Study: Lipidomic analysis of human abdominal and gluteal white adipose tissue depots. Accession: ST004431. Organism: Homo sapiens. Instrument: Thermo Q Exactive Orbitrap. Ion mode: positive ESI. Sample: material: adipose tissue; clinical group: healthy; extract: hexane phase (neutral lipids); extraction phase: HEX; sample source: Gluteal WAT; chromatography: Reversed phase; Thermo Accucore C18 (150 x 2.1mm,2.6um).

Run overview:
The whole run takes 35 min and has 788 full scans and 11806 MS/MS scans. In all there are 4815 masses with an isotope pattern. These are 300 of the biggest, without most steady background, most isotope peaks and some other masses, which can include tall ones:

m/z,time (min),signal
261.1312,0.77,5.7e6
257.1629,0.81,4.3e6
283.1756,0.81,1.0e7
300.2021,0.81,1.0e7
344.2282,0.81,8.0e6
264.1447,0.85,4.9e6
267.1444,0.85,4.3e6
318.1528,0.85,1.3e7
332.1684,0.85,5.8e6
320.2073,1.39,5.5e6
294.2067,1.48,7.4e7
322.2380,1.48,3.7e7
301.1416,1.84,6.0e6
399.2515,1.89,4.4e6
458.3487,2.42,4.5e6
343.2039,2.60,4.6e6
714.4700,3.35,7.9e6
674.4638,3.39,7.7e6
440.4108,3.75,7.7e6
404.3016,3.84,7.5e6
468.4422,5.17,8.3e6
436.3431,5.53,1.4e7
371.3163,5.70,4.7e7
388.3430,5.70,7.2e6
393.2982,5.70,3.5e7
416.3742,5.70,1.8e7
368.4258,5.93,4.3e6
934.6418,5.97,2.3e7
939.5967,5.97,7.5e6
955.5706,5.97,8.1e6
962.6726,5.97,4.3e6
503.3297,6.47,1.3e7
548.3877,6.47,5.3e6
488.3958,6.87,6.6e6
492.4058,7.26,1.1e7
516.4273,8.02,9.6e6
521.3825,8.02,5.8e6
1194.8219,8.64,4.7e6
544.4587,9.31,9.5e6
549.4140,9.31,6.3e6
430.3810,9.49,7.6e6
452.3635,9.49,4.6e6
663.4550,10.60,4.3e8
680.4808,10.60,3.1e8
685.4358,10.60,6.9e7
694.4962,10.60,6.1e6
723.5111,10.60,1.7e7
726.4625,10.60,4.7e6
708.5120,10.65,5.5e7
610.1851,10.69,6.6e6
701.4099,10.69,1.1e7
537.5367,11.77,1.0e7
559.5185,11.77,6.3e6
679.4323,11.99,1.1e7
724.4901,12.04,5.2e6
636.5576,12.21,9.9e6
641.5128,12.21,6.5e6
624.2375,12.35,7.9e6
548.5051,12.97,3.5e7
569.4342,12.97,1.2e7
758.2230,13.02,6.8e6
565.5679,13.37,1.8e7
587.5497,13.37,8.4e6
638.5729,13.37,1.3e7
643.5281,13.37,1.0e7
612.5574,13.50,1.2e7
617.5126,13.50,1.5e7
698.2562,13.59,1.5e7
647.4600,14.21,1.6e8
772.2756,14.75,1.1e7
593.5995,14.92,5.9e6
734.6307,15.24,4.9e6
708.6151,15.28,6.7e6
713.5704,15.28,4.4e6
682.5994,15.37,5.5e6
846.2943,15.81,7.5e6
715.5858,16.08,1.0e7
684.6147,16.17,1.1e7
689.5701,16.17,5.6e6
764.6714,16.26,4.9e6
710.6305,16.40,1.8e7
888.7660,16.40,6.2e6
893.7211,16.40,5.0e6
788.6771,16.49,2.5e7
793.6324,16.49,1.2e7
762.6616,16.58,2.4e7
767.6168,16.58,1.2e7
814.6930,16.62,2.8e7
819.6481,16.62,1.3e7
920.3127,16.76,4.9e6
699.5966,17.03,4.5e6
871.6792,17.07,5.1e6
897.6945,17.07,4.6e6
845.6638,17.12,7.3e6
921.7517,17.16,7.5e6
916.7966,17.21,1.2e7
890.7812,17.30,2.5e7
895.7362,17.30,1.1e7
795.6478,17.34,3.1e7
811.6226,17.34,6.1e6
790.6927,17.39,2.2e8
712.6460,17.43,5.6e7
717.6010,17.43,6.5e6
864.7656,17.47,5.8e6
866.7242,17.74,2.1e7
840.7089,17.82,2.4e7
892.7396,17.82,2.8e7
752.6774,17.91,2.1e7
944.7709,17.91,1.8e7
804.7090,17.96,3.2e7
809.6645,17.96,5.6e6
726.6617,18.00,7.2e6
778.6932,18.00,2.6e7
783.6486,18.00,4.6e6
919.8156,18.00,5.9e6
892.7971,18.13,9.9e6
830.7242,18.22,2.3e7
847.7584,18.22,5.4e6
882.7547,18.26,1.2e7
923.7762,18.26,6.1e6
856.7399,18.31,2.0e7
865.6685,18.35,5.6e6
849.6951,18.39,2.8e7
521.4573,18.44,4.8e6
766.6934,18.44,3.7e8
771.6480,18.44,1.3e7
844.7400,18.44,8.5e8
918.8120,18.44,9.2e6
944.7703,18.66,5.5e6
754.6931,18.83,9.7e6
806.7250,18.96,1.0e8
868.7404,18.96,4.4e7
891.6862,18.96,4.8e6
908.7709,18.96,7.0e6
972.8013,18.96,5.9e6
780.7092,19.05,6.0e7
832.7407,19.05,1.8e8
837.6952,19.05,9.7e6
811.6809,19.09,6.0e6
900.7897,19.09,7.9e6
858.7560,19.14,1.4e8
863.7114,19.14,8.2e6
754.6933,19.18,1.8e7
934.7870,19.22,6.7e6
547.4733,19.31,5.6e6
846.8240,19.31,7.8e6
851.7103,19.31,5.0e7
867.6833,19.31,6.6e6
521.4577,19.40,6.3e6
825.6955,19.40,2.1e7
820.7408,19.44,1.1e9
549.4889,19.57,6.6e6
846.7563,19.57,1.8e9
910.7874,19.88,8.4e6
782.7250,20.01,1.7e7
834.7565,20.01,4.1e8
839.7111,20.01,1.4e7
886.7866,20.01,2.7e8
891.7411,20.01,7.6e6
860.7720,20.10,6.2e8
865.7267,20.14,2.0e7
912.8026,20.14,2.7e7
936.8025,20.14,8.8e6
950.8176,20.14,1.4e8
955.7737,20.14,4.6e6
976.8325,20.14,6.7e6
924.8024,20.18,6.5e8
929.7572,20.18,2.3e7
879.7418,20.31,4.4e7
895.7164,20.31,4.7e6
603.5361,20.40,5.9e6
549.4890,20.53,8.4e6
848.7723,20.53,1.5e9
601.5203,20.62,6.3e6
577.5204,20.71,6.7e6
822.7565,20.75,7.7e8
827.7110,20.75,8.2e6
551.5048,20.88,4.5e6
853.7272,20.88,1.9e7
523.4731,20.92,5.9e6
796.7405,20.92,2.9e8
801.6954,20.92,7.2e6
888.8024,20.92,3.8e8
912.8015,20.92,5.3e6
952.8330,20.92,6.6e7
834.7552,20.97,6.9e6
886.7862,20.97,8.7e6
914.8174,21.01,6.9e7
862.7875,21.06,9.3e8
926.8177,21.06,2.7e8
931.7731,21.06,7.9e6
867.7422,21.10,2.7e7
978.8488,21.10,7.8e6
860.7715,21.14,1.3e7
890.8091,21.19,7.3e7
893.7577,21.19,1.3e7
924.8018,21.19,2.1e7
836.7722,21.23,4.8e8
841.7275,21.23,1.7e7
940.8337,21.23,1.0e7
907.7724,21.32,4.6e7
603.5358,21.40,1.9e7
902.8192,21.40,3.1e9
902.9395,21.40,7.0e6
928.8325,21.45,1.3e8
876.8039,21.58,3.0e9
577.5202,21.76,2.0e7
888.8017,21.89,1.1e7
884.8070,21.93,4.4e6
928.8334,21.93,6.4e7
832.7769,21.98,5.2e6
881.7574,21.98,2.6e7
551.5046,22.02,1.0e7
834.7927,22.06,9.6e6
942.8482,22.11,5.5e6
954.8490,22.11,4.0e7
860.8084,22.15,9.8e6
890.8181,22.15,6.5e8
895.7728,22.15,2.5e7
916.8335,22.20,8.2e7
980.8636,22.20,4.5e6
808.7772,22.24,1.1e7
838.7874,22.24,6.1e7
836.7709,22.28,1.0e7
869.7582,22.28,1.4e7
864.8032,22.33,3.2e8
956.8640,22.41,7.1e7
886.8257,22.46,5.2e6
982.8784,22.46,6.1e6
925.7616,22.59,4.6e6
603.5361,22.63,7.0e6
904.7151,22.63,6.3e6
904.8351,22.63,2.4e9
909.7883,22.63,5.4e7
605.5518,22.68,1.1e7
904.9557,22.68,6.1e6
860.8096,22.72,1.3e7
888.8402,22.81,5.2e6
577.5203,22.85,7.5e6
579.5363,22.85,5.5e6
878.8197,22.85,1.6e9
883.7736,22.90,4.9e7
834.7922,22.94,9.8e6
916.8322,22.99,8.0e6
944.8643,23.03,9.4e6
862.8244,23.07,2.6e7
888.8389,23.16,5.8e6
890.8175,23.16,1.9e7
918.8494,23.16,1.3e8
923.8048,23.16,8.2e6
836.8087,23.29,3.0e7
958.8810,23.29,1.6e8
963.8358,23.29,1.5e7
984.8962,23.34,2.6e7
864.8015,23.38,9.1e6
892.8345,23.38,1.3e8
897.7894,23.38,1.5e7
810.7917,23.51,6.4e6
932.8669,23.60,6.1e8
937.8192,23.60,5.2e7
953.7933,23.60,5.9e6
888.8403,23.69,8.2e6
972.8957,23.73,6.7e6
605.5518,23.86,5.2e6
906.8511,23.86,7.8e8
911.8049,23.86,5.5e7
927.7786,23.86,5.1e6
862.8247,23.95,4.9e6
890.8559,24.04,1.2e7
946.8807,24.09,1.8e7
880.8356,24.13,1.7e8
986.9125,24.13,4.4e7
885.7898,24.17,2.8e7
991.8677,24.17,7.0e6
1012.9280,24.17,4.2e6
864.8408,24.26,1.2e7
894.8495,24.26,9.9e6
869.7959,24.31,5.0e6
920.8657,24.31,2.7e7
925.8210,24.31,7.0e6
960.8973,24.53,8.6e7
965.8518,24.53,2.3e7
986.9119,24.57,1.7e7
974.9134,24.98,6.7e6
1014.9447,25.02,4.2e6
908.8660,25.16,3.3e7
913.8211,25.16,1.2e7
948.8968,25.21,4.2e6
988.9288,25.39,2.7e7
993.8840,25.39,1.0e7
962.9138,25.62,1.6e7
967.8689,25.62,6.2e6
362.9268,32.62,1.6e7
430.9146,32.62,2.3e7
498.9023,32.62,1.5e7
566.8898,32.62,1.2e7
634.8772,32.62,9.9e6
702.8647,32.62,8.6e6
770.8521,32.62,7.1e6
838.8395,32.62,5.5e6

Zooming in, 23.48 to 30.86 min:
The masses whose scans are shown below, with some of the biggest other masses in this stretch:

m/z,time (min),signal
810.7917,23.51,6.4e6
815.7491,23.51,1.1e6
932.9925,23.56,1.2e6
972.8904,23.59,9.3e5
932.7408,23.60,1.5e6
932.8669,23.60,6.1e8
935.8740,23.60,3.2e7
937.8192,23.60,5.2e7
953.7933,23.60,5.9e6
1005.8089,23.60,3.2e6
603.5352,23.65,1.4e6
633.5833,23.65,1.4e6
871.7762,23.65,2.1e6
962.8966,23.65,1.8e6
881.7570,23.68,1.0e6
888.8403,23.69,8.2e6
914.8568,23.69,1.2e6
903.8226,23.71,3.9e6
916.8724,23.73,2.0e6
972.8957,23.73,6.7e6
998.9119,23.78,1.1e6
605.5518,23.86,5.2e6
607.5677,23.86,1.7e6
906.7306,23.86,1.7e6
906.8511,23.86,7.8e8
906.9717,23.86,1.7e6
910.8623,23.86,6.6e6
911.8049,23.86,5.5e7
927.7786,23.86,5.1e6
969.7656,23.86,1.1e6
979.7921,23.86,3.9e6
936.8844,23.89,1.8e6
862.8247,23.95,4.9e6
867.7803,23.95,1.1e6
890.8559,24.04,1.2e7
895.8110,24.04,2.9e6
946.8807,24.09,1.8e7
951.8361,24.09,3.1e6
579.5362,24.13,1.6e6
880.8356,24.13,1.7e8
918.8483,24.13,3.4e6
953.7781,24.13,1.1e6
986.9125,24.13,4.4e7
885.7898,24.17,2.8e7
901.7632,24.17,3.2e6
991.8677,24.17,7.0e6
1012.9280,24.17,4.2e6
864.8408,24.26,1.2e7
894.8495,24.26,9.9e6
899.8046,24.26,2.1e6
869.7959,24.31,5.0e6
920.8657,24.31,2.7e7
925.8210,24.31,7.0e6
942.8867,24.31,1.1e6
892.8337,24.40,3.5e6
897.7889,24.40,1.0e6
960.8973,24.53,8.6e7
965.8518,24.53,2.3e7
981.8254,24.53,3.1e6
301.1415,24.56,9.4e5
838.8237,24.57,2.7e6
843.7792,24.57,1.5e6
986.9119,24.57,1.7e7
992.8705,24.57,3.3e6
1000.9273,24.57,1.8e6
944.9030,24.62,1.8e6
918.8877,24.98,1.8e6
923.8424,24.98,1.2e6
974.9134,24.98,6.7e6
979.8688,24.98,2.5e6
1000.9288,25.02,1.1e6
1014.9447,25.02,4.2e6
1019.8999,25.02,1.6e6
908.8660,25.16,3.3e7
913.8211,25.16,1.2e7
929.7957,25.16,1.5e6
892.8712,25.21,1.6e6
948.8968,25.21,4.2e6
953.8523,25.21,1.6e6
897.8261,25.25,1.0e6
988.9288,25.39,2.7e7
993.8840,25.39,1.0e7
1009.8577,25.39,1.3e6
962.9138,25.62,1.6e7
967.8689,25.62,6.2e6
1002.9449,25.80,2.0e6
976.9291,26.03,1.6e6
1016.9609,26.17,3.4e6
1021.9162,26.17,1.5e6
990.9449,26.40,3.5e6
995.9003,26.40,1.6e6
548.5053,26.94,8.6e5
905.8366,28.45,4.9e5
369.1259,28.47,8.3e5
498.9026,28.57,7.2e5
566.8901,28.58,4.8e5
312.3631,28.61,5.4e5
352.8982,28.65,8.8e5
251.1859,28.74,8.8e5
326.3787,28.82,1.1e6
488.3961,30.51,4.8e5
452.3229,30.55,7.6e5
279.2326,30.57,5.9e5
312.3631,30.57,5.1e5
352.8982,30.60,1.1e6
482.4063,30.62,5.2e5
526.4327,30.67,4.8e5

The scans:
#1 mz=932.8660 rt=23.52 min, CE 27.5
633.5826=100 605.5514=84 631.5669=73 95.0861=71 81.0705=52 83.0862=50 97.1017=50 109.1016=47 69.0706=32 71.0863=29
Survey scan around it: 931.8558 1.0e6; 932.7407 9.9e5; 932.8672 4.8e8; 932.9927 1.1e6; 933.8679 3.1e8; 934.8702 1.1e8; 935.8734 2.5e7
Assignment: [M+NH4]+ of TG 56:2, C59H110O6 (rule-based lipid annotation).
Peak assignments: 69.0706: C5H9+; 71.0863: C5H11+; 81.0705: C6H9+; 83.0862: C6H11+; 95.0861: C7H11+; 97.1017: C7H13+; 109.1016: C8H13+; 605.5514: C39H73O4+

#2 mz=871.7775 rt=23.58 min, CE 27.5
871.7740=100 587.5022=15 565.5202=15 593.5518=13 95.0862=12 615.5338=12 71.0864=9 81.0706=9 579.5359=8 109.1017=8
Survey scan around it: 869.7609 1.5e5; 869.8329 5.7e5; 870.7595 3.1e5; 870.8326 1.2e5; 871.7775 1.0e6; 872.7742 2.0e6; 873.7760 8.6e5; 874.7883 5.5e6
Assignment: Fragments with one fitting formula: 109.1017 C8H13+, 95.0862 C7H11+, 81.0706 C6H9+, 71.0864 C5H11+.

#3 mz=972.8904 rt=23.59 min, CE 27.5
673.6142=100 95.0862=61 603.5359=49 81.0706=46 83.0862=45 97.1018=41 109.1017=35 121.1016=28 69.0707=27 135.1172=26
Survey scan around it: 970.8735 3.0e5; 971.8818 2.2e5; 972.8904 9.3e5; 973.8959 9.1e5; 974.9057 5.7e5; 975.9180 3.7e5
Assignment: Best ion formula, uncertain: C62H116NO6+.

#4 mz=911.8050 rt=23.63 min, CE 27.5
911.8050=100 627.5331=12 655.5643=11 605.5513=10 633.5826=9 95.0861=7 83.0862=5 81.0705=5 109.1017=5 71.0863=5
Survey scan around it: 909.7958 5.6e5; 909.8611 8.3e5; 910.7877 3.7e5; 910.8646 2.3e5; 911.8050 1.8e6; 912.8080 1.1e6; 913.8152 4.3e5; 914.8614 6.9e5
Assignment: Best ion formula, uncertain: C57H108NaO6+. Class: Glycerolipids.
Peak assignments: 71.0863: C5H11+; 81.0705: C6H9+; 83.0862: C6H11+; 95.0861: C7H11+; 109.1017: C8H13+; 633.5826: C39H78NaO4+; 911.8050: precursor

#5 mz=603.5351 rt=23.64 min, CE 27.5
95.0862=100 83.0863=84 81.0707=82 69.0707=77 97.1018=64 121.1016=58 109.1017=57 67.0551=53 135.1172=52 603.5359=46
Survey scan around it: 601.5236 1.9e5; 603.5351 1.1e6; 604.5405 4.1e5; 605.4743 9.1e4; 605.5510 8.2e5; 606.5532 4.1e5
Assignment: Ion C39H71O4+, likely [M+H-H2O]+ of C39H72O5; structure open. Class: Glycerolipids.
Peak assignments: 67.0551: C5H7+; 69.0707: C5H9+; 81.0707: C6H9+; 83.0863: C6H11+; 95.0862: C7H11+; 97.1018: C7H13+; 109.1017: C8H13+; 603.5359: precursor

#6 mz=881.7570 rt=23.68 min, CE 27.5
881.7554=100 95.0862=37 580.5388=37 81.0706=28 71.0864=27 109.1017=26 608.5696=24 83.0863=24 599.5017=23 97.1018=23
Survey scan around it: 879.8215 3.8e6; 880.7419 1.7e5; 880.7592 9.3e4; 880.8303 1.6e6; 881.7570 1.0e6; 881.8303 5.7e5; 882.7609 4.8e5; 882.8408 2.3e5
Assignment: Fragments with one fitting formula: 109.1017 C8H13+, 97.1018 C7H13+, 95.0862 C7H11+, 83.0863 C6H11+, 81.0706 C6H9+, 71.0864 C5H11+.

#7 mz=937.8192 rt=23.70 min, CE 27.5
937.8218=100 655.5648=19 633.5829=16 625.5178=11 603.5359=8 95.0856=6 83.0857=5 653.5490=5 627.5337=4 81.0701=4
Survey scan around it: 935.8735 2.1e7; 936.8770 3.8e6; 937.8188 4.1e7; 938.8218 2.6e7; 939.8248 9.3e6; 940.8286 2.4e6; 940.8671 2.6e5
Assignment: Elutes with scan 1, and together they fit one molecule, C59H110O6, as [M+NH4]+ there and [M+Na]+ here. That would make the ion C59H110NaO6+.
Peak assignments: 81.0701: C6H9+; 83.0857: C6H11+; 95.0856: C7H11+; 625.5178: C39H70NaO4+; 627.5337: C39H72NaO4+; 653.5490: C41H74NaO4+; 655.5648: C41H76NaO4+; 937.8218: precursor

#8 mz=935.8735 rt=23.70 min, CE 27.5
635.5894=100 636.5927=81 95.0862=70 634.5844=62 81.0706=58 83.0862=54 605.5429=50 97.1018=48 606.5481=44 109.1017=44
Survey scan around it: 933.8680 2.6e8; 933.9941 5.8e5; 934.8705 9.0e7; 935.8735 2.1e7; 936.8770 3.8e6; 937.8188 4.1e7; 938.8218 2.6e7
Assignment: Best ion formula, uncertain: C58H115N2O6+. Another ion of the same compound would help confirm this.
Peak assignments: 81.0706: C6H9+; 83.0862: C6H11+; 95.0862: C7H11+; 97.1018: C7H13+; 109.1017: C8H13+; 606.5481: C38H72NO4+

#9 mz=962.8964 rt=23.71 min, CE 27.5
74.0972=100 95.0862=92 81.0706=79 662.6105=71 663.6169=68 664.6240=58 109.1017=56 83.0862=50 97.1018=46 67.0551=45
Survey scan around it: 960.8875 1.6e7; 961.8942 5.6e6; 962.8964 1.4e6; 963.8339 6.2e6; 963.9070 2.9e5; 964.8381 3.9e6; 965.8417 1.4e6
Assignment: Fragments with one fitting formula: 109.1017 C8H13+, 97.1018 C7H13+, 95.0862 C7H11+, 83.0862 C6H11+, 81.0706 C6H9+, 74.0972 C4H12N+, 67.0551 C5H7+.

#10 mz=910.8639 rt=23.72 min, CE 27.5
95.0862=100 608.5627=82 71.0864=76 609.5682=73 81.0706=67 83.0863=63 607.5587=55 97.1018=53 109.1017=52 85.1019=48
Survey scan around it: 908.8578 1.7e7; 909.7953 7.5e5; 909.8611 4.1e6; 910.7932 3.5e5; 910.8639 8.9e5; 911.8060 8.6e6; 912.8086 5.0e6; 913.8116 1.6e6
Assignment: Fragments with one fitting formula: 109.1017 C8H13+, 97.1018 C7H13+, 95.0862 C7H11+, 85.1019 C6H13+, 83.0863 C6H11+, 81.0706 C6H9+, 71.0864 C5H11+.

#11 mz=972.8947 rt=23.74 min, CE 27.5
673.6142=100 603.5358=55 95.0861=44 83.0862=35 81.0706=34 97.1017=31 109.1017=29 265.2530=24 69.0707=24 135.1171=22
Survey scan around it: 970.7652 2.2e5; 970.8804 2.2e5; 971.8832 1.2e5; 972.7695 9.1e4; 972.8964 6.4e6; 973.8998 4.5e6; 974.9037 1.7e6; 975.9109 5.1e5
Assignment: Lipid: TG 59:3 (C62H114O6, [M+NH4]+).
Peak assignments: 69.0707: C5H9+; 81.0706: C6H9+; 83.0862: C6H11+; 95.0861: C7H11+; 97.1017: C7H13+; 109.1017: C8H13+; 265.2530: C18H33O+; 603.5358: C39H71O4+; 673.6142: C44H81O4+

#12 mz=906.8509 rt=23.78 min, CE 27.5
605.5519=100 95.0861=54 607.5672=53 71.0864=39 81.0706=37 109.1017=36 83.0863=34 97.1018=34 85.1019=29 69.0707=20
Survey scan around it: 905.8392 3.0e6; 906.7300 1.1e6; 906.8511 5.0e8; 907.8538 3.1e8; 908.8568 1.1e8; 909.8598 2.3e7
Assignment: Comes out with scan 4, and together they fit one molecule, C57H108O6, as [M+Na]+ there and [M+NH4]+ here. triacylglycerol; TG 54:1; C57H108O6; [M+NH4]+. Only the total of carbons and double bonds is known.
Peak assignments: 69.0707: C5H9+; 71.0864: C5H11+; 81.0706: C6H9+; 83.0863: C6H11+; 85.1019: C6H13+; 95.0861: C7H11+; 97.1018: C7H13+; 109.1017: C8H13+; 605.5519: C39H73O4+; 607.5672: C39H75O4+

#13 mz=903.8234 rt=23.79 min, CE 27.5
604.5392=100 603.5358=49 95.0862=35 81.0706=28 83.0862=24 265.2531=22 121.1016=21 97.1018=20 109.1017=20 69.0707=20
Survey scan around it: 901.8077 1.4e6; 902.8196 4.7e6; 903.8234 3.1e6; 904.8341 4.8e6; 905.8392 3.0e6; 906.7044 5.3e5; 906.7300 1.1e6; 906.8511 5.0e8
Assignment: Ion formula C57H108NO6+; adduct and structure open. Class: Glycerolipids. What was isolated is the M+1 isotope of that ion.

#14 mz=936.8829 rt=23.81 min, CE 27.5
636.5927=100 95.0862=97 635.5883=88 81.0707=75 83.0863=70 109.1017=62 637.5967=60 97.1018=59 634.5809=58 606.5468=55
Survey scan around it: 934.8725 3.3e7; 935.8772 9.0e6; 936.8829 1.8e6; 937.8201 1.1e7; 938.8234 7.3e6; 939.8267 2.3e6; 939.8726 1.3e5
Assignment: Fragments with one fitting formula: 109.1017 C8H13+, 97.1018 C7H13+, 95.0862 C7H11+, 83.0863 C6H11+, 81.0707 C6H9+.

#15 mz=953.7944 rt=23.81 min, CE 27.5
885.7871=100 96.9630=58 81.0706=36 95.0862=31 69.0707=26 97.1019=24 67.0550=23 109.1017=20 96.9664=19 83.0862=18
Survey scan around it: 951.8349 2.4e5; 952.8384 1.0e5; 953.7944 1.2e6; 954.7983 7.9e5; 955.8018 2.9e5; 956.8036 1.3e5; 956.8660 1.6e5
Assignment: This mass peaks at the same time as that of scan 1, and the two masses fit one molecule, C59H110O6, as [M+NH4]+ there and [M+K]+ here. That would make the ion C59H110KO6+.
Peak assignments: 67.0550: C5H7+; 69.0707: C5H9+; 81.0706: C6H9+; 83.0862: C6H11+; 95.0862: C7H11+; 97.1019: C7H13+; 109.1017: C8H13+

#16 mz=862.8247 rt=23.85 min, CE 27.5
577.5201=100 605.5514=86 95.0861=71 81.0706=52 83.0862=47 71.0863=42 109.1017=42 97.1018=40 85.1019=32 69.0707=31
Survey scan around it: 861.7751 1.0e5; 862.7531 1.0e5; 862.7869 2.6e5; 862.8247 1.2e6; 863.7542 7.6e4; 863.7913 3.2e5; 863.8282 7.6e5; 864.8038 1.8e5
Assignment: Best ion formula, uncertain: C55H108NO5+.
Peak assignments: 69.0707: C5H9+; 71.0863: C5H11+; 81.0706: C6H9+; 83.0862: C6H11+; 85.1019: C6H13+; 95.0861: C7H11+; 97.1018: C7H13+; 109.1017: C8H13+; 577.5201: C37H69O4+; 605.5514: C39H73O4+

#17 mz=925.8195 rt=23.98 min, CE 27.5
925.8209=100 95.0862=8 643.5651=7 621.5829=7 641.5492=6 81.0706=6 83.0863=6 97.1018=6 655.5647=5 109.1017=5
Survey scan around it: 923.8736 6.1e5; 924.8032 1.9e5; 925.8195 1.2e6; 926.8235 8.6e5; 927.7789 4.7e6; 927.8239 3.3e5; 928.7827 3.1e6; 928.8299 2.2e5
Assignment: Best ion formula, uncertain: C58H110NaO6+.
Peak assignments: 81.0706: C6H9+; 83.0863: C6H11+; 95.0862: C7H11+; 97.1018: C7H13+; 109.1017: C8H13+; 641.5492: C40H74NaO4+; 643.5651: C40H76NaO4+; 655.5647: C41H76NaO4+; 925.8209: precursor

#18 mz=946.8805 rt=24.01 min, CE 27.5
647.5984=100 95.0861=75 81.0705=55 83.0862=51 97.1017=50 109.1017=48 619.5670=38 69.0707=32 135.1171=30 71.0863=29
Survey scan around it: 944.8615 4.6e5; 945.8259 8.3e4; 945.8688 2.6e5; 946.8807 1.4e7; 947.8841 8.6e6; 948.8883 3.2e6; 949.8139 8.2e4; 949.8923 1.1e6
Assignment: Level 3: TG 57:2 | C60H112O6 | [M+NH4]+.
Peak assignments: 69.0707: C5H9+; 71.0863: C5H11+; 81.0705: C6H9+; 83.0862: C6H11+; 95.0861: C7H11+; 97.1017: C7H13+; 109.1017: C8H13+; 619.5670: C40H75O4+; 647.5984: C42H79O4+

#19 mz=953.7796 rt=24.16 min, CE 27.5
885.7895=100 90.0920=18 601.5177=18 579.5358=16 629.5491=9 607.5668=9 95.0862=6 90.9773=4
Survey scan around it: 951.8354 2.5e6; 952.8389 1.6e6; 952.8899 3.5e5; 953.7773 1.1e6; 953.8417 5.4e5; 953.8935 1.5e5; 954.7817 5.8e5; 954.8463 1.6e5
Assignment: Fragments with one fitting formula: 95.0862 C7H11+, 90.0920 C4H12NO+.

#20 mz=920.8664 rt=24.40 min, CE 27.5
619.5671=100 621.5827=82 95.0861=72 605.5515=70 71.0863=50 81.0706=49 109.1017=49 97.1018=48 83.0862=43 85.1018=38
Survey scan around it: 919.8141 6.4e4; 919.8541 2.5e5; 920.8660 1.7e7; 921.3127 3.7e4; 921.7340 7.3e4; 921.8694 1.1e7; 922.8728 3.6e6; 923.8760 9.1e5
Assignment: Lipid: TG 55:1 (C58H110O6, [M+NH4]+).
Peak assignments: 71.0863: C5H11+; 81.0706: C6H9+; 83.0862: C6H11+; 85.1018: C6H13+; 95.0861: C7H11+; 97.1018: C7H13+; 109.1017: C8H13+; 605.5515: C39H73O4+; 619.5671: C40H75O4+; 621.5827: C40H77O4+

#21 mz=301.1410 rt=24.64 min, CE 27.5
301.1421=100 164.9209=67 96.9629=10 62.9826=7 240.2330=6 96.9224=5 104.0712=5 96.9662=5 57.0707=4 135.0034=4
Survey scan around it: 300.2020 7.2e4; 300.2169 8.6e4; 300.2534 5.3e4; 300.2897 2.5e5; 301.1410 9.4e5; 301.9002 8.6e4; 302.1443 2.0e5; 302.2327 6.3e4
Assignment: Best ion formula, uncertain: C16H22NaO4+.

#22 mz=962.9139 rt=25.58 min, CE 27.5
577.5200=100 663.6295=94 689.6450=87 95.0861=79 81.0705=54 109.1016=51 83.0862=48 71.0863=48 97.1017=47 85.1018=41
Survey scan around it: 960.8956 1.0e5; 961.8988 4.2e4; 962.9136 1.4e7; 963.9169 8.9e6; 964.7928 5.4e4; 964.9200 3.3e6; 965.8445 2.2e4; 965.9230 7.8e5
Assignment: Level 3: TG 58:1 | C61H116O6 | [M+NH4]+.
Peak assignments: 71.0863: C5H11+; 81.0705: C6H9+; 83.0862: C6H11+; 85.1018: C6H13+; 95.0861: C7H11+; 97.1017: C7H13+; 109.1016: C8H13+; 577.5200: C37H69O4+

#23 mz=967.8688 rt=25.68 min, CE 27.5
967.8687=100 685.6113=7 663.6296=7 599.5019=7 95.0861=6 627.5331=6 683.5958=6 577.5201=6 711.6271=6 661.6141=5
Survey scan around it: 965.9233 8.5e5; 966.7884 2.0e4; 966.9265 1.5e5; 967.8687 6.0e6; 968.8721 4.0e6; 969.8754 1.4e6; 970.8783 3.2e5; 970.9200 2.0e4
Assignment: Elutes with scan 22, and the two masses fit one molecule, C61H116O6, as [M+NH4]+ there and [M+Na]+ here. The ion is then C61H116NaO6+.
Peak assignments: 95.0861: C7H11+; 599.5019: C37H68NaO4+; 663.6296: C41H84NaO4+; 967.8687: precursor

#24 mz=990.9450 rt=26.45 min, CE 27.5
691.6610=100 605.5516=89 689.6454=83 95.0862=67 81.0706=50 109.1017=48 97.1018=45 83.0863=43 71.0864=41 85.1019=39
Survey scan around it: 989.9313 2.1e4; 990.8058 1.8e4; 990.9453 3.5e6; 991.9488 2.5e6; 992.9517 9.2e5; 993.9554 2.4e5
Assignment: Lipid: TG 60:1 (C63H120O6, [M+NH4]+).
Peak assignments: 71.0864: C5H11+; 81.0706: C6H9+; 83.0863: C6H11+; 85.1019: C6H13+; 95.0862: C7H11+; 97.1018: C7H13+; 109.1017: C8H13+; 605.5516: C39H73O4+; 689.6454: C45H85O4+; 691.6610: C45H87O4+

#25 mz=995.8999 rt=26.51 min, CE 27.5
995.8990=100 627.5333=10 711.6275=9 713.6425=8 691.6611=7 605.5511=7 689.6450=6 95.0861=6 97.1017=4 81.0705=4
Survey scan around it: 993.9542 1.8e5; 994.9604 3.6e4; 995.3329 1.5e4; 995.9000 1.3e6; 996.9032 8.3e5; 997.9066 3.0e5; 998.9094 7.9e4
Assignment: Comes out with scan 24, and the two masses fit one molecule, C63H120O6, as [M+NH4]+ there and [M+Na]+ here. That would make the ion C63H120NaO6+.
Peak assignments: 81.0705: C6H9+; 95.0861: C7H11+; 97.1017: C7H13+; 605.5511: C37H74NaO4+; 627.5333: C39H72NaO4+; 689.6450: C43H86NaO4+; 711.6275: C45H84NaO4+; 995.8990: precursor

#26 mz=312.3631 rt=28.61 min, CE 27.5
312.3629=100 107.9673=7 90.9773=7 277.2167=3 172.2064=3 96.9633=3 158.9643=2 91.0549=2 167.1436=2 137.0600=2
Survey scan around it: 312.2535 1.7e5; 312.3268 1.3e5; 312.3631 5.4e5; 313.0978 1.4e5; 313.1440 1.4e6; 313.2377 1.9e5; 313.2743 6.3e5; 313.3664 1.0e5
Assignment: Best ion formula, uncertain: C21H46N+. This spectrum alone may not be enough to confirm it. The spectrum may be mixed.

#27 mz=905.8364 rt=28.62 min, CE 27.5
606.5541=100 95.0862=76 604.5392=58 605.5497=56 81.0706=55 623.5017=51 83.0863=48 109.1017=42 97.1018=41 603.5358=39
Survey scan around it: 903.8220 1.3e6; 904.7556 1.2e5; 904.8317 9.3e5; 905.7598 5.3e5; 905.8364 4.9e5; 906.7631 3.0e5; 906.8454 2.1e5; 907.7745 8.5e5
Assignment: Fragments with one fitting formula: 109.1017 C8H13+, 97.1018 C7H13+, 95.0862 C7H11+, 83.0863 C6H11+, 81.0706 C6H9+. The spectrum may be mixed.

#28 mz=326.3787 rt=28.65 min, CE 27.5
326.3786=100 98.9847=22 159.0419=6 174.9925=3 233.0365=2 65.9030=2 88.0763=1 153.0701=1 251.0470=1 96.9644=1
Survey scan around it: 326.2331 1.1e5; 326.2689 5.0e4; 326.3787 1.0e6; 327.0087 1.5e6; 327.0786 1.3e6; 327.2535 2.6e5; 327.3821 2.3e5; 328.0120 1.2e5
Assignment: Best ion formula, uncertain: C22H48N+.

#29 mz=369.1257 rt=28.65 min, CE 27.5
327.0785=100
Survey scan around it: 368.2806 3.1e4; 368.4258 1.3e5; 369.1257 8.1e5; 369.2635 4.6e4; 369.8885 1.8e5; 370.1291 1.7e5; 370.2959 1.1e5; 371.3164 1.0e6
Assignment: Tentatively 2-Isopropylphenyl diphenyl phosphate, CC(C)c1ccccc1OP(=O)(Oc1ccccc1)Oc1ccccc1 (C21H21O4P, [M+H]+).

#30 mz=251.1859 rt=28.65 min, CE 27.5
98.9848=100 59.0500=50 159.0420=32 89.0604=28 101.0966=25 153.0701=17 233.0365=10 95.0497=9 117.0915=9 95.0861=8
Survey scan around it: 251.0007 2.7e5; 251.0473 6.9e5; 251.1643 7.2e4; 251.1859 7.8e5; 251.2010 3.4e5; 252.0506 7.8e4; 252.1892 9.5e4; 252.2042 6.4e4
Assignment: Ion C12H27O5+, likely [M+H]+ of C12H26O5; structure open. The spectrum may be mixed.

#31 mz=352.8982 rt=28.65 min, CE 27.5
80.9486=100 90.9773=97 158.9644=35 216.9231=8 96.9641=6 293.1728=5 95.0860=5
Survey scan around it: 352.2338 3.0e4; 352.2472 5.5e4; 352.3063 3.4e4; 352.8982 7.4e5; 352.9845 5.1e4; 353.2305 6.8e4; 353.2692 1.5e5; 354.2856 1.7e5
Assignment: Likely inorganic or metal-containing ion.

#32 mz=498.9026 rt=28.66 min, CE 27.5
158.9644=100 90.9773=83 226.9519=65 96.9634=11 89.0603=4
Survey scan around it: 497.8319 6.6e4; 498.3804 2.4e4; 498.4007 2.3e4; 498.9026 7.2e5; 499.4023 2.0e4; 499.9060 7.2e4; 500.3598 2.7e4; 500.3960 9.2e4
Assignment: Likely salt cluster ion.

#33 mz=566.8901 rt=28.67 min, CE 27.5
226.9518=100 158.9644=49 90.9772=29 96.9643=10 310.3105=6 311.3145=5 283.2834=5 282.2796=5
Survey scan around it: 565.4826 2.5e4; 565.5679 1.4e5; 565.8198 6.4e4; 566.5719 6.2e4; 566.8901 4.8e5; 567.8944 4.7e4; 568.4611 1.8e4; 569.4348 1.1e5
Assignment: Likely salt cluster ion.

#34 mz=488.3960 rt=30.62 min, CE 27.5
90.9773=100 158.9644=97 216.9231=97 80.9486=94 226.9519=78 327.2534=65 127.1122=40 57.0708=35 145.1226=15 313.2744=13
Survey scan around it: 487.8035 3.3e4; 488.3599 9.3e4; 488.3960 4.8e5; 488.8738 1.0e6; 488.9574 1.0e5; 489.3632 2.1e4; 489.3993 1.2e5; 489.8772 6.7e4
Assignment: Ion formula C27H54NO6+; adduct and structure open. Much of the strong signal is not assigned to this ion. The spectrum may be mixed.

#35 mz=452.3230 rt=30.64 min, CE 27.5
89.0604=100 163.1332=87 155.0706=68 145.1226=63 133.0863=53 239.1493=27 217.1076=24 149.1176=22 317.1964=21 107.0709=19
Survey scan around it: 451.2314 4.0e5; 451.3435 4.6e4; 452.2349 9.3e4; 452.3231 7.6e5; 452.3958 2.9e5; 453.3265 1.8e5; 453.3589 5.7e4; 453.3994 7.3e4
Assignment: Likely Bis[2-(2-butoxyethoxy)ethyl] hexandioate, CCCCOCCOCCOC(=O)CCCCC(=O)OCCOCCOCCCC (C22H42O8, [M+NH4]+).
Structure candidates for C22H42O8 [M+NH4]+, most likely first: Bis[2-(2-butoxyethoxy)ethyl] hexandioate, CCCCOCCOCCOC(=O)CCCCC(=O)OCCOCCOCCCC: 0.72; none of these: 0.28
Peak assignments: 89.0604: C4H9O2+; 107.0709: C4H11O3+; 133.0863: C6H13O3+; 145.1226: C8H17O2+; 155.0706: C8H11O3+; 163.1332: C8H19O3+; 217.1076: C10H17O5+; 239.1493: C10H23O6+

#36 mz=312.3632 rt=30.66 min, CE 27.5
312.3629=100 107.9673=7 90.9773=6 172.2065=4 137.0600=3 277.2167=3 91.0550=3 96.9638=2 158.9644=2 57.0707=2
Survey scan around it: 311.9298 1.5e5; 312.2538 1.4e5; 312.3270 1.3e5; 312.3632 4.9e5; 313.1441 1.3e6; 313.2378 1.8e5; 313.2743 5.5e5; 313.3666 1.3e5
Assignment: Best ion formula, uncertain: C21H46N+. This spectrum alone may not be enough to confirm it. The spectrum may be mixed.

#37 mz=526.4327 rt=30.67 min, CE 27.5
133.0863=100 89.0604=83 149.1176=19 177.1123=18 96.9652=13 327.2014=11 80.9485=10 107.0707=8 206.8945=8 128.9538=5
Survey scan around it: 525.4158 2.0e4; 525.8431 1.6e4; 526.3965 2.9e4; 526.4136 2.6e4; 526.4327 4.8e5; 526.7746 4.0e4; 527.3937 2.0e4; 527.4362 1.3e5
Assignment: Ion C27H60NO8+, likely [M+NH4]+ of C27H56O8; structure open.
Structure candidates for C27H56O8 [M+NH4]+, most likely first: CCCCCCCCCCCCCOCCOCCOCCOCCOCCOCCOCCO: 0.23; CC(C)CCCCCCCCCCOCCOCCOCCOCCOCCOCCOCCO: 0.07; CCCCCCCCCCCC(C)OCCOCCOCCOCCOCCOCCOCCO (in silico): 0.04; none of these: 0.66
Peak assignments: 107.0707: C4H11O3+

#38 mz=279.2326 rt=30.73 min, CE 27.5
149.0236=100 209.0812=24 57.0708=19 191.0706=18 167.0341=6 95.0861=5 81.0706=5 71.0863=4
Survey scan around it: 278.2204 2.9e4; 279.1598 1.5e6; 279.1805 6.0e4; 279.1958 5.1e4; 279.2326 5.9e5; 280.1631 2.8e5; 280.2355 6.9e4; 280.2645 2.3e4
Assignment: Ion formula C18H31O2+; adduct and structure open. This scan alone may not settle the call. Much of the strong signal is not assigned to this ion. The spectrum may be mixed.

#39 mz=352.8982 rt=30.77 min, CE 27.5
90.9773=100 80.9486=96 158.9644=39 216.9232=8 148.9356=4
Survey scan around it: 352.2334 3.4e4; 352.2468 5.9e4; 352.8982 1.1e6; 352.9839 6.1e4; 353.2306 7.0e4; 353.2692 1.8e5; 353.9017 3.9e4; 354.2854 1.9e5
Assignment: Likely inorganic or metal-containing ion.

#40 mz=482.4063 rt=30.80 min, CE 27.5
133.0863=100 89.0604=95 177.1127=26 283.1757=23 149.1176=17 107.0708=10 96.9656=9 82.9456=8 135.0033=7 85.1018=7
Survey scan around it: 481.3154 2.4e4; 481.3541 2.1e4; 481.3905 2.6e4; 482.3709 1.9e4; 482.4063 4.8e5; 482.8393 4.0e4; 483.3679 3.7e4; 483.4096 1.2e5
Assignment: Ion C25H56NO7+, likely [M+NH4]+ of C25H52O7; structure open. Class: Organooxygen compounds.
Structure candidates for C25H52O7 [M+NH4]+, most likely first: CCCCCCCCCCCCCOCCOCCOCCOCCOCCOCCO: 0.24; CCCCCCCCCCCC(C)OCCOCCOCCOCCOCCOCCO (in silico): 0.08; none of these: 0.68
Peak assignments: 85.1018: C6H13+; 107.0708: C4H11O3+; 283.1757: C12H27O7+

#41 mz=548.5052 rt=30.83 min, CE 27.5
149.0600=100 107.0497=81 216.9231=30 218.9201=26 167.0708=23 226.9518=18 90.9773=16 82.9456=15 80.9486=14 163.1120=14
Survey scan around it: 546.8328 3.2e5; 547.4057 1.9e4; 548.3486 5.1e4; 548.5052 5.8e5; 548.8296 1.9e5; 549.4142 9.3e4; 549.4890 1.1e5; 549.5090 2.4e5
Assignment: Likely Irganox 1076, CCCCCCCCCCCCCCCCCCOC(=O)CCc1cc(C(C)(C)C)c(O)c(C(C)(C)C)c1 or a close isomer (C35H62O3, [M+NH4]+). Class: Fatty Acyls.
Peak assignments: 107.0497: C7H7O+; 149.0600: C9H9O2+; 163.1120: C11H15O+; 167.0708: C9H11O3+

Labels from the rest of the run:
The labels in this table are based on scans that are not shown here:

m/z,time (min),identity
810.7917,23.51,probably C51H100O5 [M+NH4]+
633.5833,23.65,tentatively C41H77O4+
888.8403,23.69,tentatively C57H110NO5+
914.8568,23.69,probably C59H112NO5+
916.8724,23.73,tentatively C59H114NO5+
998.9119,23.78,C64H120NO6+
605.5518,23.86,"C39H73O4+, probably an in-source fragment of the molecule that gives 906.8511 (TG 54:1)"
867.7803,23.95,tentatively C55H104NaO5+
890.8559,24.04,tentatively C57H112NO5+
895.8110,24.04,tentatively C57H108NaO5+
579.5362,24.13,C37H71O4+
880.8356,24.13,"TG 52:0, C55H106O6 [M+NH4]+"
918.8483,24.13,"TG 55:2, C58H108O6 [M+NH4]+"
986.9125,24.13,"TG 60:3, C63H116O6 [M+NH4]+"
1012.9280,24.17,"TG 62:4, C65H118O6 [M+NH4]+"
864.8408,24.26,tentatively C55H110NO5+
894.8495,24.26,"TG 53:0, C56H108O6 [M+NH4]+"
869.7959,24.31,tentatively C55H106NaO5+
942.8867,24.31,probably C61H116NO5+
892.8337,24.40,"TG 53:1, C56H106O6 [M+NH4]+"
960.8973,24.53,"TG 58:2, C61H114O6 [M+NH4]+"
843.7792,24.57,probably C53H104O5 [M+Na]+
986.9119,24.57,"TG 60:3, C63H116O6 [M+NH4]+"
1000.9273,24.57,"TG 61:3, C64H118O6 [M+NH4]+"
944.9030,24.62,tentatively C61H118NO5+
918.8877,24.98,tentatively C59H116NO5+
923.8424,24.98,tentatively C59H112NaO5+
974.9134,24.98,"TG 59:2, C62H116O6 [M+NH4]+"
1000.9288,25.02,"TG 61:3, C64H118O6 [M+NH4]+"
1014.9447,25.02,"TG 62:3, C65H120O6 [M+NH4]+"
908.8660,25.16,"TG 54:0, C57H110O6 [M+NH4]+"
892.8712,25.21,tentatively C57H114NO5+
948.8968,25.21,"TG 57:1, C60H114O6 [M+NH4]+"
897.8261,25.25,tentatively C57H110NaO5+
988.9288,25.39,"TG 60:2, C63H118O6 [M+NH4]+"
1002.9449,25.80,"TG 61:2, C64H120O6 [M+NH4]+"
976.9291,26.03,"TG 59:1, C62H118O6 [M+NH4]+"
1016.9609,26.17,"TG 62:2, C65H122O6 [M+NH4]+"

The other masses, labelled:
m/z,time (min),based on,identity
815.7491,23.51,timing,probably [M+Na]+ of the molecule that gives 810.7917 (C51H100O5)
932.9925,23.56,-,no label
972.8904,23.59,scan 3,perhaps an isotope peak of C62H116NO6+
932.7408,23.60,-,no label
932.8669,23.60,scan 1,"TG 56:2, C59H110O6 [M+NH4]+"
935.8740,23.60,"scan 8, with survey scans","probably an isotope peak of 932.8669, and not the ion that its scan alone suggests"
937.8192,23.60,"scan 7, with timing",probably [M+Na]+ of the molecule that gives 932.8669 (TG 56:2)
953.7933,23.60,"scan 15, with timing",probably [M+K]+ of the molecule that gives 932.8669 (TG 56:2)
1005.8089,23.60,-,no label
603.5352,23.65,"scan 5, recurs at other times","probably C39H72O5 [M+H-H2O]+ (perhaps background, or a peak's tail)"
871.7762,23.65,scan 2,no label
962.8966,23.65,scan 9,no label
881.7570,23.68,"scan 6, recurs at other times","no label (perhaps background, or a peak's tail)"
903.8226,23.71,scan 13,perhaps an isotope peak of C57H108NO6+
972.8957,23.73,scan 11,"TG 59:3, C62H114O6 [M+NH4]+"
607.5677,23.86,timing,probably an in-source fragment of the molecule that gives 906.8511 (TG 54:1)
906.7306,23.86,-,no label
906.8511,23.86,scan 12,"TG 54:1, C57H108O6 [M+NH4]+"
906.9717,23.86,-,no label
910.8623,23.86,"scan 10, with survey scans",probably an isotope peak of 906.8511
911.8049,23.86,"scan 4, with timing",probably [M+Na]+ of the molecule that gives 906.8511 (TG 54:1)
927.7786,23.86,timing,probably [M+K]+ of the molecule that gives 906.8511 (TG 54:1)
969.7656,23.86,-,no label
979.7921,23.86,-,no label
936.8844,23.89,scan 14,no label
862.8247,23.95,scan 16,tentatively C55H108NO5+
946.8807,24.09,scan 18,"TG 57:2, C60H112O6 [M+NH4]+"
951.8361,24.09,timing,probably [M+Na]+ of the molecule that gives 946.8807 (TG 57:2)
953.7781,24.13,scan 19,no label
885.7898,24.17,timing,probably [M+Na]+ of the molecule that gives 880.8356 (TG 52:0)
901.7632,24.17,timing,probably [M+K]+ of the molecule that gives 880.8356 (TG 52:0)
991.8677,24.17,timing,probably [M+Na]+ of the molecule that gives 986.9125 (TG 60:3)
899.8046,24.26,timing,probably [M+Na]+ of the molecule that gives 894.8495 (TG 53:0)
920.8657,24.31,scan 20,"TG 55:1, C58H110O6 [M+NH4]+"
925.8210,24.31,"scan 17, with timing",probably [M+Na]+ of the molecule that gives 920.8657 (TG 55:1)
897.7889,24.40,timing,probably [M+Na]+ of the molecule that gives 892.8337 (TG 53:1)
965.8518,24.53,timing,probably [M+Na]+ of the molecule that gives 960.8973 (TG 58:2)
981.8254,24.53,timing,probably [M+K]+ of the molecule that gives 960.8973 (TG 58:2)
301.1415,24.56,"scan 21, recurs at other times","tentatively C16H22NaO4+ (perhaps background, or a peak's tail)"
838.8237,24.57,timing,probably [M+NH4]+ of the molecule that gives 843.7792 (C53H104O5)
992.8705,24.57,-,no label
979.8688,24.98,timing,probably [M+Na]+ of the molecule that gives 974.9134 (TG 59:2)
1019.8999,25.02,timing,probably [M+Na]+ of the molecule that gives 1014.9447 (TG 62:3)
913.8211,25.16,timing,probably [M+Na]+ of the molecule that gives 908.8660 (TG 54:0)
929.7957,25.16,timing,probably [M+K]+ of the molecule that gives 908.8660 (TG 54:0)
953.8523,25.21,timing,probably [M+Na]+ of the molecule that gives 948.8968 (TG 57:1)
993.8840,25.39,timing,probably [M+Na]+ of the molecule that gives 988.9288 (TG 60:2)
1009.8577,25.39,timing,probably [M+K]+ of the molecule that gives 988.9288 (TG 60:2)
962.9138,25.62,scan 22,"TG 58:1, C61H116O6 [M+NH4]+"
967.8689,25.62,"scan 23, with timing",probably [M+Na]+ of the molecule that gives 962.9138 (TG 58:1)
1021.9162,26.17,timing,probably [M+Na]+ of the molecule that gives 1016.9609 (TG 62:2)
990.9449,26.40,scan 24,"TG 60:1, C63H120O6 [M+NH4]+"
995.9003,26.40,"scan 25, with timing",probably [M+Na]+ of the molecule that gives 990.9449 (TG 60:1)
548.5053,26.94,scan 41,"likely Irganox 1076 or an isomer, C35H62O3 [M+NH4]+, usually a lab contaminant"
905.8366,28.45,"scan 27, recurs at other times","no label (perhaps background, or a peak's tail)"
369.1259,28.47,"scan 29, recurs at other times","tentatively 2-Isopropylphenyl diphenyl phosphate, C21H21O4P [M+H]+, usually a lab contaminant (perhaps background, or a peak's tail)"
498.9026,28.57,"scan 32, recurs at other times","probably a salt cluster ion (perhaps background, or a peak's tail)"
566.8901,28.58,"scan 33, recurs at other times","probably a salt cluster ion (perhaps background, or a peak's tail)"
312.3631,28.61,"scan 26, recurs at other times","tentatively C21H46N+ (the spectrum may be mixed) (perhaps background, or a peak's tail)"
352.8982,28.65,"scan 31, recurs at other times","probably an inorganic or metal-containing ion (perhaps background, or a peak's tail)"
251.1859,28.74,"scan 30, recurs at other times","probably C12H26O5 [M+H]+ (the spectrum may be mixed) (perhaps background, or a peak's tail)"
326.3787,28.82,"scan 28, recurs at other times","tentatively C22H48N+ (perhaps background, or a peak's tail)"
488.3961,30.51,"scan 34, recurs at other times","probably C27H54NO6+ (the spectrum may be mixed) (perhaps background, or a peak's tail)"
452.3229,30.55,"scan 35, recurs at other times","likely Bis[2-(2-butoxyethoxy)ethyl] hexandioate, C22H42O8 [M+NH4]+, usually a lab contaminant (perhaps background, or a peak's tail)"
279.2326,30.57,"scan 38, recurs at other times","probably C18H31O2+ (the spectrum may be mixed) (perhaps background, or a peak's tail)"
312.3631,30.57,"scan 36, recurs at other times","tentatively C21H46N+ (the spectrum may be mixed) (perhaps background, or a peak's tail)"
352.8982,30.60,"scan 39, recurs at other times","probably an inorganic or metal-containing ion (perhaps background, or a peak's tail)"
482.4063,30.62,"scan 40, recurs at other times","probably C25H52O7 [M+NH4]+ (perhaps background, or a peak's tail)"
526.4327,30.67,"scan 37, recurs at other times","probably C27H56O8 [M+NH4]+ (perhaps background, or a peak's tail)"

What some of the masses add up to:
- At 23.51 min, 2 masses probably come from one molecule, C51H100O5: 810.7917 [M+NH4]+ and 815.7491 [M+Na]+.
- At 23.60 min, 3 masses probably come from one molecule, TG 56:2 (C59H110O6): 932.8669 [M+NH4]+, 937.8192 [M+Na]+ and 953.7933 [M+K]+.
- At 23.86 min, 5 masses probably come from one molecule, TG 54:1 (C57H108O6): 906.8511 [M+NH4]+, 911.8049 [M+Na]+, 927.7786 [M+K]+, 605.5518 fragment and 607.5677 fragment.
- At 24.09 min, 2 masses probably come from one molecule, TG 57:2 (C60H112O6): 946.8807 [M+NH4]+ and 951.8361 [M+Na]+.
- At 24.13 min, 3 masses probably come from one molecule, TG 52:0 (C55H106O6): 880.8356 [M+NH4]+, 885.7898 [M+Na]+ and 901.7632 [M+K]+.
- At 24.13 min, 2 masses probably come from one molecule, TG 60:3 (C63H116O6): 986.9125 [M+NH4]+ and 991.8677 [M+Na]+.
- At 24.26 min, 2 masses probably come from one molecule, TG 53:0 (C56H108O6): 894.8495 [M+NH4]+ and 899.8046 [M+Na]+.
- At 24.31 min, 2 masses probably come from one molecule, TG 55:1 (C58H110O6): 920.8657 [M+NH4]+ and 925.8210 [M+Na]+.
- At 24.40 min, 2 masses probably come from one molecule, TG 53:1 (C56H106O6): 892.8337 [M+NH4]+ and 897.7889 [M+Na]+.
- At 24.53 min, 3 masses probably come from one molecule, TG 58:2 (C61H114O6): 960.8973 [M+NH4]+, 965.8518 [M+Na]+ and 981.8254 [M+K]+.
- At 24.57 min, 2 masses probably come from one molecule, C53H104O5: 843.7792 [M+Na]+ and 838.8237 [M+NH4]+.
- At 24.98 min, 2 masses probably come from one molecule, TG 59:2 (C62H116O6): 974.9134 [M+NH4]+ and 979.8688 [M+Na]+.
- At 25.02 min, 2 masses probably come from one molecule, TG 62:3 (C65H120O6): 1014.9447 [M+NH4]+ and 1019.8999 [M+Na]+.
- At 25.16 min, 3 masses probably come from one molecule, TG 54:0 (C57H110O6): 908.8660 [M+NH4]+, 913.8211 [M+Na]+ and 929.7957 [M+K]+.
- At 25.21 min, 2 masses probably come from one molecule, TG 57:1 (C60H114O6): 948.8968 [M+NH4]+ and 953.8523 [M+Na]+.
- At 25.39 min, 3 masses probably come from one molecule, TG 60:2 (C63H118O6): 988.9288 [M+NH4]+, 993.8840 [M+Na]+ and 1009.8577 [M+K]+.
- At 25.62 min, 2 masses probably come from one molecule, TG 58:1 (C61H116O6): 962.9138 [M+NH4]+ and 967.8689 [M+Na]+.
- At 26.17 min, 2 masses probably come from one molecule, TG 62:2 (C65H122O6): 1016.9609 [M+NH4]+ and 1021.9162 [M+Na]+.
- At 26.40 min, 2 masses probably come from one molecule, TG 60:1 (C63H120O6): 990.9449 [M+NH4]+ and 995.9003 [M+Na]+.